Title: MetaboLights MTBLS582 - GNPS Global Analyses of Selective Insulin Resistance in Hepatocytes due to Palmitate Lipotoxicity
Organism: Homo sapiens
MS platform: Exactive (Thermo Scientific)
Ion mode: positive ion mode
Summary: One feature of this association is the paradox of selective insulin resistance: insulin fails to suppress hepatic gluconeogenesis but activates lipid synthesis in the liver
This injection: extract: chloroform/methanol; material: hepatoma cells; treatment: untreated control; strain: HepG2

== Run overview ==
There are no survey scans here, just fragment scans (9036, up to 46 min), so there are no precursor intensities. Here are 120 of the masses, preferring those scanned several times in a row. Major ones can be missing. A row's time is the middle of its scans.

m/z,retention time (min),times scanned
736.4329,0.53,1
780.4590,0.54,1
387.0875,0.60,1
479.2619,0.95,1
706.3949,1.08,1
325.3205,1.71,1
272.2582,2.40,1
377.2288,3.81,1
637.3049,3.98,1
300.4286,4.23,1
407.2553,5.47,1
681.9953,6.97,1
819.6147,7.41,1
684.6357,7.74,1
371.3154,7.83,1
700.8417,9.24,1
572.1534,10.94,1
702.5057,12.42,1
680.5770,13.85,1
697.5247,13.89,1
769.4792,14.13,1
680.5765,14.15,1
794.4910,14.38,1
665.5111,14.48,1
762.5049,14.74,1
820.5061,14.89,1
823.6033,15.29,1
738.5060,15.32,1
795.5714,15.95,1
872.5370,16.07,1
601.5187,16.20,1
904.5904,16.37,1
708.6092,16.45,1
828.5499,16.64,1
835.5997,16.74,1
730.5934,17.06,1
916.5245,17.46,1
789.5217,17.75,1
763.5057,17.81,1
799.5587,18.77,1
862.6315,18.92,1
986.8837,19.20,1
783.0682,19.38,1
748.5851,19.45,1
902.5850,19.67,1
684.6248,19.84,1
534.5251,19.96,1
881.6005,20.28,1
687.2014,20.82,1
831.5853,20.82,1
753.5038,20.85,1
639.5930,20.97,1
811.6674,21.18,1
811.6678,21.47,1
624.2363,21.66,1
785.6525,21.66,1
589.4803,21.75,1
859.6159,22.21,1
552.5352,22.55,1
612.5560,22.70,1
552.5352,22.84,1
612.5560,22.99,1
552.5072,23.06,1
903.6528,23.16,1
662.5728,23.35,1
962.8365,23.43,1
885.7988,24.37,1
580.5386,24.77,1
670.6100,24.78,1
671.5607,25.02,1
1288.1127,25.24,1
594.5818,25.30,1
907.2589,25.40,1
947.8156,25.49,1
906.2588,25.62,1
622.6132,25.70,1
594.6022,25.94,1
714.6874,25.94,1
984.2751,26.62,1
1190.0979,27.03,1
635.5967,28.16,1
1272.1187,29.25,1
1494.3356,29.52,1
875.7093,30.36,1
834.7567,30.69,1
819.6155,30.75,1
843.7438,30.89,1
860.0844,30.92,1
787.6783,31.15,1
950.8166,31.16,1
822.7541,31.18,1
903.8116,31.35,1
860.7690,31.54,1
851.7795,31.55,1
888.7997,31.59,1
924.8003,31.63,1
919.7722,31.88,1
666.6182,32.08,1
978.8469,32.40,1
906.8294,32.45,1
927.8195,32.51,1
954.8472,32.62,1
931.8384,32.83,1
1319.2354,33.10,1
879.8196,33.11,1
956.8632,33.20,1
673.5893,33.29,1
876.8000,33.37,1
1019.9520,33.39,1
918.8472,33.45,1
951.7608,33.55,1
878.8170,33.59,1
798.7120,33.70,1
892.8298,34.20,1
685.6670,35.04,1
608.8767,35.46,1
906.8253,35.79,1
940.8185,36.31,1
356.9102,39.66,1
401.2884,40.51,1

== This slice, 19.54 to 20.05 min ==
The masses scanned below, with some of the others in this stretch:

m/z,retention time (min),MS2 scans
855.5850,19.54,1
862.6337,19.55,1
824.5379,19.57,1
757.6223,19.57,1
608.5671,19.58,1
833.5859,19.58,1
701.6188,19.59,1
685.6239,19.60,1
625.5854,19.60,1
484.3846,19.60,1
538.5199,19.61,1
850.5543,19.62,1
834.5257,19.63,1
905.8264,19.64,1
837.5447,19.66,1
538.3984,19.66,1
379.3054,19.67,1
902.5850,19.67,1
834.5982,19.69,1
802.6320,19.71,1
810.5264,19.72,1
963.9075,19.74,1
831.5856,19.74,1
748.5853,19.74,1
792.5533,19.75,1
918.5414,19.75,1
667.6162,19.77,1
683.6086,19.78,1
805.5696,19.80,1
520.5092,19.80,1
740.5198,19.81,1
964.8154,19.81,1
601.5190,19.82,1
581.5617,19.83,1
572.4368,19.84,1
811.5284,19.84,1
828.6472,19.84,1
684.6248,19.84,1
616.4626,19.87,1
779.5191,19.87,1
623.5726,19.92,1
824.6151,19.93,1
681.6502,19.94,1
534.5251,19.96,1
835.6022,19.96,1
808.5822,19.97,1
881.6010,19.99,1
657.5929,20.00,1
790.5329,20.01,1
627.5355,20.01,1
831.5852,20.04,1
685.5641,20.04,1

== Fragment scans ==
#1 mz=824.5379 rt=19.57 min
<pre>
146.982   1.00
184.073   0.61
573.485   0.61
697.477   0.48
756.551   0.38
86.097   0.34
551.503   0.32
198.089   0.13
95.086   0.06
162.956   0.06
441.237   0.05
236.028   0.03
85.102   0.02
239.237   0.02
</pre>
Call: Low-mass fragments fit 95.086 C7H11+, 86.097 C5H12N+.

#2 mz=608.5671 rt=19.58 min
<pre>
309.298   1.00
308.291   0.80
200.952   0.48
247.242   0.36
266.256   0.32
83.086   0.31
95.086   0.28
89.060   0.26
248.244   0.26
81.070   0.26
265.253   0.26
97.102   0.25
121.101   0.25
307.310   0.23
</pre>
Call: Low-mass fragments fit 121.101 C9H13+, 97.102 C7H13+, 95.086 C7H11+, 89.060 C4H9O2+, 83.086 C6H11+, 81.070 C6H9+. Often a marker: 89.060 (polyethylene glycol unit); isomers are possible.

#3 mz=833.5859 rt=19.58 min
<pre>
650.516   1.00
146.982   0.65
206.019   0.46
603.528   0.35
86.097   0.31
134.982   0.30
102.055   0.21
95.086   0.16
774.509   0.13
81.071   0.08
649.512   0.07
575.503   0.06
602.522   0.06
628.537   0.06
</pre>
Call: Low-mass fragments fit 102.055 C4H8NO2+, 95.086 C7H11+, 86.097 C5H12N+, 81.071 C6H9+.

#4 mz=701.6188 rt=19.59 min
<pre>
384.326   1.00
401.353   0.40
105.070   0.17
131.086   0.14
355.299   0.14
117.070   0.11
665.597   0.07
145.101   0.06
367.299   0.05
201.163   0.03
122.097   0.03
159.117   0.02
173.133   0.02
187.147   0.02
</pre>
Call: Best ion formula, uncertain: C44H81N2O4+. Estimated probability 0.67.
Annotated peaks:
m/z 145.101 C11H13+
m/z 131.086 C10H11+
m/z 117.070 C9H9+
m/z 105.070 C8H9+
Structure candidates for C44H80N2O4 [M+H]+, most likely first:
CCCCCCC(O)CCCCCCCCCCC(=O)NCc1cccc(CNC(=O)CCCCCCCCCCC(O)CCCCCC)c1, p=0.42
something else, p=0.58

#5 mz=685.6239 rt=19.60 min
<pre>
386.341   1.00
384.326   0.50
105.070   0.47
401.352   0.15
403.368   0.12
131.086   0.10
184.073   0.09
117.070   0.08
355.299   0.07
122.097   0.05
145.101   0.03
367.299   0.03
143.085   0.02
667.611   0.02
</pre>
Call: Best ion formula, uncertain: C44H81N2O3+.

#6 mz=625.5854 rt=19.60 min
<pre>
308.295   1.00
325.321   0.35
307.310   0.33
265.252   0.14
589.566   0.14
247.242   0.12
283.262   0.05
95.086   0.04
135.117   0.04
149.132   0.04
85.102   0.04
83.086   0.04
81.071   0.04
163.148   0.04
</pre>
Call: The ion is C38H77N2O4+.

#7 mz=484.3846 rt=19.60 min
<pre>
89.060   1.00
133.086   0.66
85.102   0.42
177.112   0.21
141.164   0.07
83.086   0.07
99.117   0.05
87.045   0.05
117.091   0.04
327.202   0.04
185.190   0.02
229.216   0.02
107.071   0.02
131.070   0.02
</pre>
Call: [M+NH4]+ of C24H50O8; a weak lead is CCCCCCCCCCOCCOCCOCCOCCOCCOCCOCCO or something close to it. Estimated probability 0.53. Class: Organooxygen compounds.
Annotated peaks:
m/z 327.202 C14H31O8+
m/z 177.112 C8H17O4+
m/z 141.164 C10H21+
m/z 133.086 C6H13O3+
m/z 117.091 C6H13O2+
m/z 99.117 C7H15+
m/z 89.060 C4H9O2+
m/z 87.045 C4H7O2+
m/z 85.102 C6H13+
m/z 83.086 C6H11+

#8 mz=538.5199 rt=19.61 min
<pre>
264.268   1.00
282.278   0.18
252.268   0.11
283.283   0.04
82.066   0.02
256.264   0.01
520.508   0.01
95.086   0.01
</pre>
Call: The ion is C34H68NO3+.

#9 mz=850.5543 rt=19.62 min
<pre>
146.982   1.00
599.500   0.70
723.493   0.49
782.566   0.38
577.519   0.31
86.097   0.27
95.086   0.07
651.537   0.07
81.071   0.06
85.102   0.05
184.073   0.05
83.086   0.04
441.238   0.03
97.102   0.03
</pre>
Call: Low-mass fragments fit 95.086 C7H11+, 86.097 C5H12N+, 85.102 C6H13+, 81.071 C6H9+.

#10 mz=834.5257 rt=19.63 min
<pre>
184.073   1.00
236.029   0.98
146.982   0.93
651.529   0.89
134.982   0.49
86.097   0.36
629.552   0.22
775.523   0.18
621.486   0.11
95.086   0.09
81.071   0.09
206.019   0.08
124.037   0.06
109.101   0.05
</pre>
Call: Low-mass fragments fit 95.086 C7H11+, 86.097 C5H12N+, 81.071 C6H9+.

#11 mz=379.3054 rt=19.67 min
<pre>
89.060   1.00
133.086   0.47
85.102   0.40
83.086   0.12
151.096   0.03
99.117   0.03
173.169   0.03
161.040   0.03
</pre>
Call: [M+H]+ of C20H42O6; a weak lead is 2-[2-[2-[2-(2-decoxyethoxy)ethoxy]ethoxy]ethoxy]ethanol, CCCCCCCCCCOCCOCCOCCOCCOCCO or something close to it. Estimated probability 0.51. Class: Organooxygen compounds.
Annotated peaks:
m/z 133.086 C6H13O3+
m/z 89.060 C4H9O2+
m/z 85.102 C6H13+
m/z 83.086 C6H11+
Structure candidates for C20H42O6 [M+H]+, most likely first:
2-[2-[2-[2-(2-decoxyethoxy)ethoxy]ethoxy]ethoxy]ethanol, CCCCCCCCCCOCCOCCOCCOCCOCCO, p=0.37
CCCCCCC(C)CCOCCOCCOCCOCCOCCO, p=0.06
something else, p=0.57

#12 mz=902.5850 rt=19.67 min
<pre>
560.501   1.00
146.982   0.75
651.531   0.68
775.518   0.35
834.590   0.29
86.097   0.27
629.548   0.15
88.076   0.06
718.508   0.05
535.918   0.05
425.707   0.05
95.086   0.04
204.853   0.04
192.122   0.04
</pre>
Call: Low-mass fragments fit 88.076 C4H10NO+, 86.097 C5H12N+. Often a marker: 86.097 (leucine or isoleucine immonium); isomers are possible.

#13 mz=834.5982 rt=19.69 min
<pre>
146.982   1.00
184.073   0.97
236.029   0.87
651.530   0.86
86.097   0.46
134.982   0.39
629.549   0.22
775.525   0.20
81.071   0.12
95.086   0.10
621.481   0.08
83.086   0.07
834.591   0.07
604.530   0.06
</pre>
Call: The ion is C48H85NO8P+.

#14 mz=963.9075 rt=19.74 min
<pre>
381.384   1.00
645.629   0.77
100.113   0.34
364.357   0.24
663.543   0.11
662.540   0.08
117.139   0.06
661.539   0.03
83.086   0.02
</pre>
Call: Low-mass fragments fit 117.139 C6H17N2+, 100.113 C6H14N+.

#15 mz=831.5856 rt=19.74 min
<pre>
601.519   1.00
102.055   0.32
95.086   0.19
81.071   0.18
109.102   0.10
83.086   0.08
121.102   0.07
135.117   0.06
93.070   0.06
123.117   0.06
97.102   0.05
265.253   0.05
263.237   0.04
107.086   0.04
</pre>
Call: Tentatively the lipid PS 38:3 (C44H80NO10P, [M+NH4]+). Estimated probability 0.50.
Annotated peaks:
m/z 601.519 C34H69N2O6+
m/z 263.237 C18H31O+
m/z 135.117 C10H15+
m/z 123.117 C9H15+
m/z 121.102 C9H13+
m/z 109.102 C8H13+
m/z 102.055 C4H8NO2+
m/z 97.102 C7H13+
m/z 95.086 C7H11+
m/z 93.070 C7H9+
m/z 83.086 C6H11+
m/z 81.071 C6H9+

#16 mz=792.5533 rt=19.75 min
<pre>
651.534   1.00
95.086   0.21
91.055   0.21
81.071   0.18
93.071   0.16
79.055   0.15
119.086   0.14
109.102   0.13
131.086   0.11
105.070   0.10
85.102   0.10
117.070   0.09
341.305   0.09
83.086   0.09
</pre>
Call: The ion is C45H79NO8P+. Estimated probability 1.00. Class: Glycerophospholipids.
Annotated peaks:
m/z 131.086 C10H11+
m/z 119.086 C9H11+
m/z 117.070 C9H9+
m/z 109.102 C8H13+
m/z 105.070 C8H9+
m/z 95.086 C7H11+
m/z 93.071 C7H9+
m/z 91.055 C7H7+
m/z 85.102 C6H13+
m/z 83.086 C6H11+
m/z 81.071 C6H9+
m/z 79.055 C6H7+

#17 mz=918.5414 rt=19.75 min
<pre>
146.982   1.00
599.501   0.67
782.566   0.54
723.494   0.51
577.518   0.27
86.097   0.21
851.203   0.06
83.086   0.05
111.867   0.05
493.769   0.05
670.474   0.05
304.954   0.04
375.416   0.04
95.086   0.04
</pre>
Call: Low-mass fragments fit 86.097 C5H12N+, 83.086 C6H11+.

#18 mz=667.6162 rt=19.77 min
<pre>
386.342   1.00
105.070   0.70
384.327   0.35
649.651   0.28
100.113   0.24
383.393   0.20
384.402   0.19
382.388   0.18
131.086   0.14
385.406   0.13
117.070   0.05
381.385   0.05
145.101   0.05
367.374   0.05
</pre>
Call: Low-mass fragments fit 131.086 C10H11+, 117.070 C9H9+, 105.070 C8H9+, 100.113 C6H14N+.

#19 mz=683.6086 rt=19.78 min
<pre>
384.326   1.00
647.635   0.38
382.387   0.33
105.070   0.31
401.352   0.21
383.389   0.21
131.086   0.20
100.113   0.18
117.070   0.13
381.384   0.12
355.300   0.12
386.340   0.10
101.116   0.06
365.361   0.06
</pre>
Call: Losses from the precursor: HCl to 647.635. Low-mass fragments fit 131.086 C10H11+, 117.070 C9H9+, 105.070 C8H9+, 100.113 C6H14N+.

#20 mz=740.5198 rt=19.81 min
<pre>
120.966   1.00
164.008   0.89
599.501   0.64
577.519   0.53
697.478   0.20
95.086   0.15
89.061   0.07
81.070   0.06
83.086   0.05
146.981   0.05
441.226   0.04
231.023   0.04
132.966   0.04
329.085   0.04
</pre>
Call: The ion is C39H76NNaO8P+.

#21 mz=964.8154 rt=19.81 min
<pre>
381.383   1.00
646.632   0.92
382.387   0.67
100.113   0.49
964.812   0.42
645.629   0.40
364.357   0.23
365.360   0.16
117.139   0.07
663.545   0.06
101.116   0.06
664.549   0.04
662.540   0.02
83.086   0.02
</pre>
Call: Low-mass fragments fit 117.139 C6H17N2+, 100.113 C6H14N+.

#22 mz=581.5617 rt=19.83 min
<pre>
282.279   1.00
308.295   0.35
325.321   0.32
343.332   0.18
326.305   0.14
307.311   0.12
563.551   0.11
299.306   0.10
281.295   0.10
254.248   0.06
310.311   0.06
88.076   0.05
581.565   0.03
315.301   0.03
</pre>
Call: Ion C36H73N2O3+, likely [M+H]+ of C36H72N2O3; structure open.

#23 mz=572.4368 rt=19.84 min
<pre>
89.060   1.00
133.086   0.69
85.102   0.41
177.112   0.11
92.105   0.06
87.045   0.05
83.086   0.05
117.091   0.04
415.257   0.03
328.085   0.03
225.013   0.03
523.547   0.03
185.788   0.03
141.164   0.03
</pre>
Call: [M+NH4]+ of C28H58O10; a weak lead is CCCCCCCCCCOCCOCCOCCOCCOCCOCCOCCOCCOCCO or something close to it. Estimated probability 0.52. Class: Organooxygen compounds.
Annotated peaks:
m/z 177.112 C8H17O4+
m/z 133.086 C6H13O3+
m/z 117.091 C6H13O2+
m/z 89.060 C4H9O2+
m/z 87.045 C4H7O2+
m/z 85.102 C6H13+
m/z 83.086 C6H11+
Structure candidates for C28H58O10 [M+NH4]+, most likely first:
CCCCCCCCCCOCCOCCOCCOCCOCCOCCOCCOCCOCCO, p=0.32
CC(C)CCCCCCCOCCOCCOCCOCCOCCOCCOCCOCCOCCO, p=0.04
something else, p=0.64

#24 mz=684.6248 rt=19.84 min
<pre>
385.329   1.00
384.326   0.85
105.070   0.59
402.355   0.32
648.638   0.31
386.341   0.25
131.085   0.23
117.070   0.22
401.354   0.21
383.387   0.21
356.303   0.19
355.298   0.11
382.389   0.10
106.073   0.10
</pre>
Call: Low-mass fragments fit 117.070 C9H9+, 105.070 C8H9+.

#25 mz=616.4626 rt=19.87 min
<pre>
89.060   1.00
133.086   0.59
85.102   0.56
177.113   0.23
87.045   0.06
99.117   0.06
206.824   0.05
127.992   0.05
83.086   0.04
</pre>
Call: [M+NH4]+ of C30H62O11; a weak lead is CCCCCCCCCCOCCOCCOCCOCCOCCOCCOCCOCCOCCOCCO or something close to it. Estimated probability 0.52.
Annotated peaks:
m/z 177.113 C8H17O4+
m/z 133.086 C6H13O3+
m/z 99.117 C7H15+
m/z 89.060 C4H9O2+
m/z 87.045 C4H7O2+
m/z 85.102 C6H13+
m/z 83.086 C6H11+
Structure candidates for C30H62O11 [M+NH4]+, most likely first:
CCCCCCCCCCOCCOCCOCCOCCOCCOCCOCCOCCOCCOCCO, p=0.37
something else, p=0.63

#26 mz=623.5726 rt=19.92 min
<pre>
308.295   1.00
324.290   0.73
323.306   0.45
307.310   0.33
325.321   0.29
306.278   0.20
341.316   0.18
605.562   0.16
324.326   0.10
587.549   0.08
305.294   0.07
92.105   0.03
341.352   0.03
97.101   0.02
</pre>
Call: Ion C38H75N2O4+, likely [M+H]+ of C38H74N2O4; structure open.

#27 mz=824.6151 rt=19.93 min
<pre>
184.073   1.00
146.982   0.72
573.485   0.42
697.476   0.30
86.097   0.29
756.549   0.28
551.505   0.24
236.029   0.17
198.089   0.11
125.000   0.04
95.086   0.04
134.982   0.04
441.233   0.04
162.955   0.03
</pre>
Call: Best ion formula, uncertain: C47H87NO8P+.
Annotated peaks:
m/z 756.549 C46H77O6P+•
m/z 551.505 C35H67O4+
m/z 198.089 C6H17NO4P+
m/z 184.073 C5H15NO4P+
m/z 125.000 C2H6O4P+
m/z 95.086 C7H11+
m/z 86.097 C5H12N+

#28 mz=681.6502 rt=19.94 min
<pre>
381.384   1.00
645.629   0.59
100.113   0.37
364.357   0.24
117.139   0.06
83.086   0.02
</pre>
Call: The ion is C42H85N2O4+.

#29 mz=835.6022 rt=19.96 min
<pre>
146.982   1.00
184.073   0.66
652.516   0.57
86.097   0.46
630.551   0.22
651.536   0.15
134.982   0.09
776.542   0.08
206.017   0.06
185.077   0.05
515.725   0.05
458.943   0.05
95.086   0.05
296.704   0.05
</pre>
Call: Likely the lipid PC 38:3 (C46H86NO8P, [M+Na]+). The selected precursor is its M+1 isotope peak. Estimated probability 0.78.

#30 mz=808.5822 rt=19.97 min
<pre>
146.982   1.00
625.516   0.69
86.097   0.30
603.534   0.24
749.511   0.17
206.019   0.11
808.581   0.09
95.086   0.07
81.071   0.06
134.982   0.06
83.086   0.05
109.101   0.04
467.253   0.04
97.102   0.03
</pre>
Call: Ion C44H84NNaO8P+, likely [M+Na]+ of C44H84NO8P; structure open. Estimated probability 0.72. Class: Glycerophospholipids.
Annotated peaks:
m/z 808.581 C44H84NNaO8P+ (precursor)
m/z 749.511 C41H75NaO8P+
m/z 603.534 C37H72NaO4+
m/z 206.019 C4H10NNaO5P+
m/z 146.982 C2H5NaO4P+
m/z 134.982 CH5NaO4P+
m/z 109.101 C8H13+
m/z 95.086 C7H11+
m/z 86.097 C5H12N+
m/z 83.086 C6H11+
m/z 81.071 C6H9+

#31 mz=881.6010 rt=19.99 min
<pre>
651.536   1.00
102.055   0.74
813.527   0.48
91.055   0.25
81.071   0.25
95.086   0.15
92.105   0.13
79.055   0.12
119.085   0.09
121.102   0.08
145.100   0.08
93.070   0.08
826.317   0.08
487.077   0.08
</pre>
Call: Low-mass fragments fit 121.102 C9H13+, 102.055 C4H8NO2+, 95.086 C7H11+, 93.070 C7H9+, 91.055 C7H7+, 81.071 C6H9+, 79.055 C6H7+. Often a marker: 91.055 (benzyl or tropylium); isomers are possible.

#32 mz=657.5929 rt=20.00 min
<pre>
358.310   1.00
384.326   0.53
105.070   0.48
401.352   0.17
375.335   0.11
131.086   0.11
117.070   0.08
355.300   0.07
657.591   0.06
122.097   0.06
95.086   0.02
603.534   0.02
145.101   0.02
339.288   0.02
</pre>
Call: Best ion formula, uncertain: C42H77N2O3+.

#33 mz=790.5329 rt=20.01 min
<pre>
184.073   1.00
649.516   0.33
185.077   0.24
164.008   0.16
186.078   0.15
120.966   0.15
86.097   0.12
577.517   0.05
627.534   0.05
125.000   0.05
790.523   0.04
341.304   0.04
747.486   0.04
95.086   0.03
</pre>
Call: Best ion formula, uncertain: C43H78NNaO8P+. Estimated probability 0.30.
Annotated peaks:
m/z 627.534 C39H72NaO4+
m/z 577.517 C35H70NaO4+
m/z 164.008 C2H8NNaO4P+
m/z 86.097 C5H12N+

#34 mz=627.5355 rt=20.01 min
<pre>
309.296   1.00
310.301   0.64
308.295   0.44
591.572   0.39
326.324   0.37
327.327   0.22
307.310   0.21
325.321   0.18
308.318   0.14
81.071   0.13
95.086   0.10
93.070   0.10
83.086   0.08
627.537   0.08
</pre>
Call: Low-mass fragments fit 95.086 C7H11+, 93.070 C7H9+, 83.086 C6H11+, 81.071 C6H9+.

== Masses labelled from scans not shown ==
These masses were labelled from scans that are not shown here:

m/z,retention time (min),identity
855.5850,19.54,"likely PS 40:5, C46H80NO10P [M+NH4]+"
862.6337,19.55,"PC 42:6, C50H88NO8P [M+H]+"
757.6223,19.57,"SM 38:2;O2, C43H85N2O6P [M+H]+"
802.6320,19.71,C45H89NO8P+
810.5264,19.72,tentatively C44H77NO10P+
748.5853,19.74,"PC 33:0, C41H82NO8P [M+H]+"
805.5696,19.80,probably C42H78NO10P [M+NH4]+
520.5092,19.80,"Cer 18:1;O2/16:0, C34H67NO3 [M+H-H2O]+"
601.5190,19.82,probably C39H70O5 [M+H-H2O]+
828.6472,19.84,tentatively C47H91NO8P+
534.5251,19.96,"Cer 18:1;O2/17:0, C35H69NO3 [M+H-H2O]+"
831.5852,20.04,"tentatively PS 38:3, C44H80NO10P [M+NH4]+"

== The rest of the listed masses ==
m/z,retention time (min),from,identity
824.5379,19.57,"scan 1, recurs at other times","unassigned (perhaps background, or a peak's tail)"
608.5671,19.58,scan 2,unassigned
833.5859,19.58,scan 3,unassigned
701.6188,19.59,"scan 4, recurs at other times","tentatively C44H81N2O4+ (perhaps background, or a peak's tail)"
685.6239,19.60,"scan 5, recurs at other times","tentatively C44H81N2O3+ (perhaps background, or a peak's tail)"
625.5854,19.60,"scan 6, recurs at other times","probably C38H77N2O4+ (perhaps background, or a peak's tail)"
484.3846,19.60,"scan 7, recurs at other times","tentatively CCCCCCCCCCOCCOCCOCCOCCOCCOCCOCCO or an isomer, C24H50O8 [M+NH4]+, usually a lab contaminant (perhaps background, or a peak's tail)"
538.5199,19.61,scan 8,probably C34H68NO3+
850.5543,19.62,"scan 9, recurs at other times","unassigned (perhaps background, or a peak's tail)"
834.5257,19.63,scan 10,unassigned
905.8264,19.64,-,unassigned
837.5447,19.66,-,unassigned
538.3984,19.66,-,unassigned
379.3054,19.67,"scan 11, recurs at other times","tentatively 2-[2-[2-[2-(2-decoxyethoxy)ethoxy]ethoxy]ethoxy]ethanol or an isomer, C20H42O6 [M+H]+, usually a lab contaminant (perhaps background, or a peak's tail)"
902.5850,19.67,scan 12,unassigned
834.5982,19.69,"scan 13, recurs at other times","probably C48H85NO8P+ (perhaps background, or a peak's tail)"
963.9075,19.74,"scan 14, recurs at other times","unassigned (perhaps background, or a peak's tail)"
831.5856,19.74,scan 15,"tentatively PS 38:3, C44H80NO10P [M+NH4]+"
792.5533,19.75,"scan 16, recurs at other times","C45H79NO8P+ (perhaps background, or a peak's tail)"
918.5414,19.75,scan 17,unassigned
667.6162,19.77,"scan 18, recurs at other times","unassigned (perhaps background, or a peak's tail)"
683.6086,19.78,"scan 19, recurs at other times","unassigned (perhaps background, or a peak's tail)"
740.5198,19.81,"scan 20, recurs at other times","probably C39H76NNaO8P+ (perhaps background, or a peak's tail)"
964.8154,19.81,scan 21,unassigned
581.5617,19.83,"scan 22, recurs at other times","probably C36H72N2O3 [M+H]+ (perhaps background, or a peak's tail)"
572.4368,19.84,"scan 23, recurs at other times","tentatively CCCCCCCCCCOCCOCCOCCOCCOCCOCCOCCOCCOCCO or an isomer, C28H58O10 [M+NH4]+, usually a lab contaminant (perhaps background, or a peak's tail)"
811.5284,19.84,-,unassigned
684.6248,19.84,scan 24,unassigned
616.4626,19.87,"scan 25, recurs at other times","tentatively CCCCCCCCCCOCCOCCOCCOCCOCCOCCOCCOCCOCCOCCO or an isomer, C30H62O11 [M+NH4]+, usually a lab contaminant (perhaps background, or a peak's tail)"
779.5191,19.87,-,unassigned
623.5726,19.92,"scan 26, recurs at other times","probably C38H74N2O4 [M+H]+ (perhaps background, or a peak's tail)"
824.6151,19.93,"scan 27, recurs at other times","tentatively C47H87NO8P+ (perhaps background, or a peak's tail)"
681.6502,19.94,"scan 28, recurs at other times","probably C42H85N2O4+ (perhaps background, or a peak's tail)"
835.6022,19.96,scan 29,perhaps an isotope peak of C46H86NNaO8P+
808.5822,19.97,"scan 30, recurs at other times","probably C44H84NO8P [M+Na]+ (perhaps background, or a peak's tail)"
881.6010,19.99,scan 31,unassigned
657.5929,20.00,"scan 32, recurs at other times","tentatively C42H77N2O3+ (perhaps background, or a peak's tail)"
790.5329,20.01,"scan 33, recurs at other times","tentatively C43H78NNaO8P+ (perhaps background, or a peak's tail)"
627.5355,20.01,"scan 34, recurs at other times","unassigned (perhaps background, or a peak's tail)"
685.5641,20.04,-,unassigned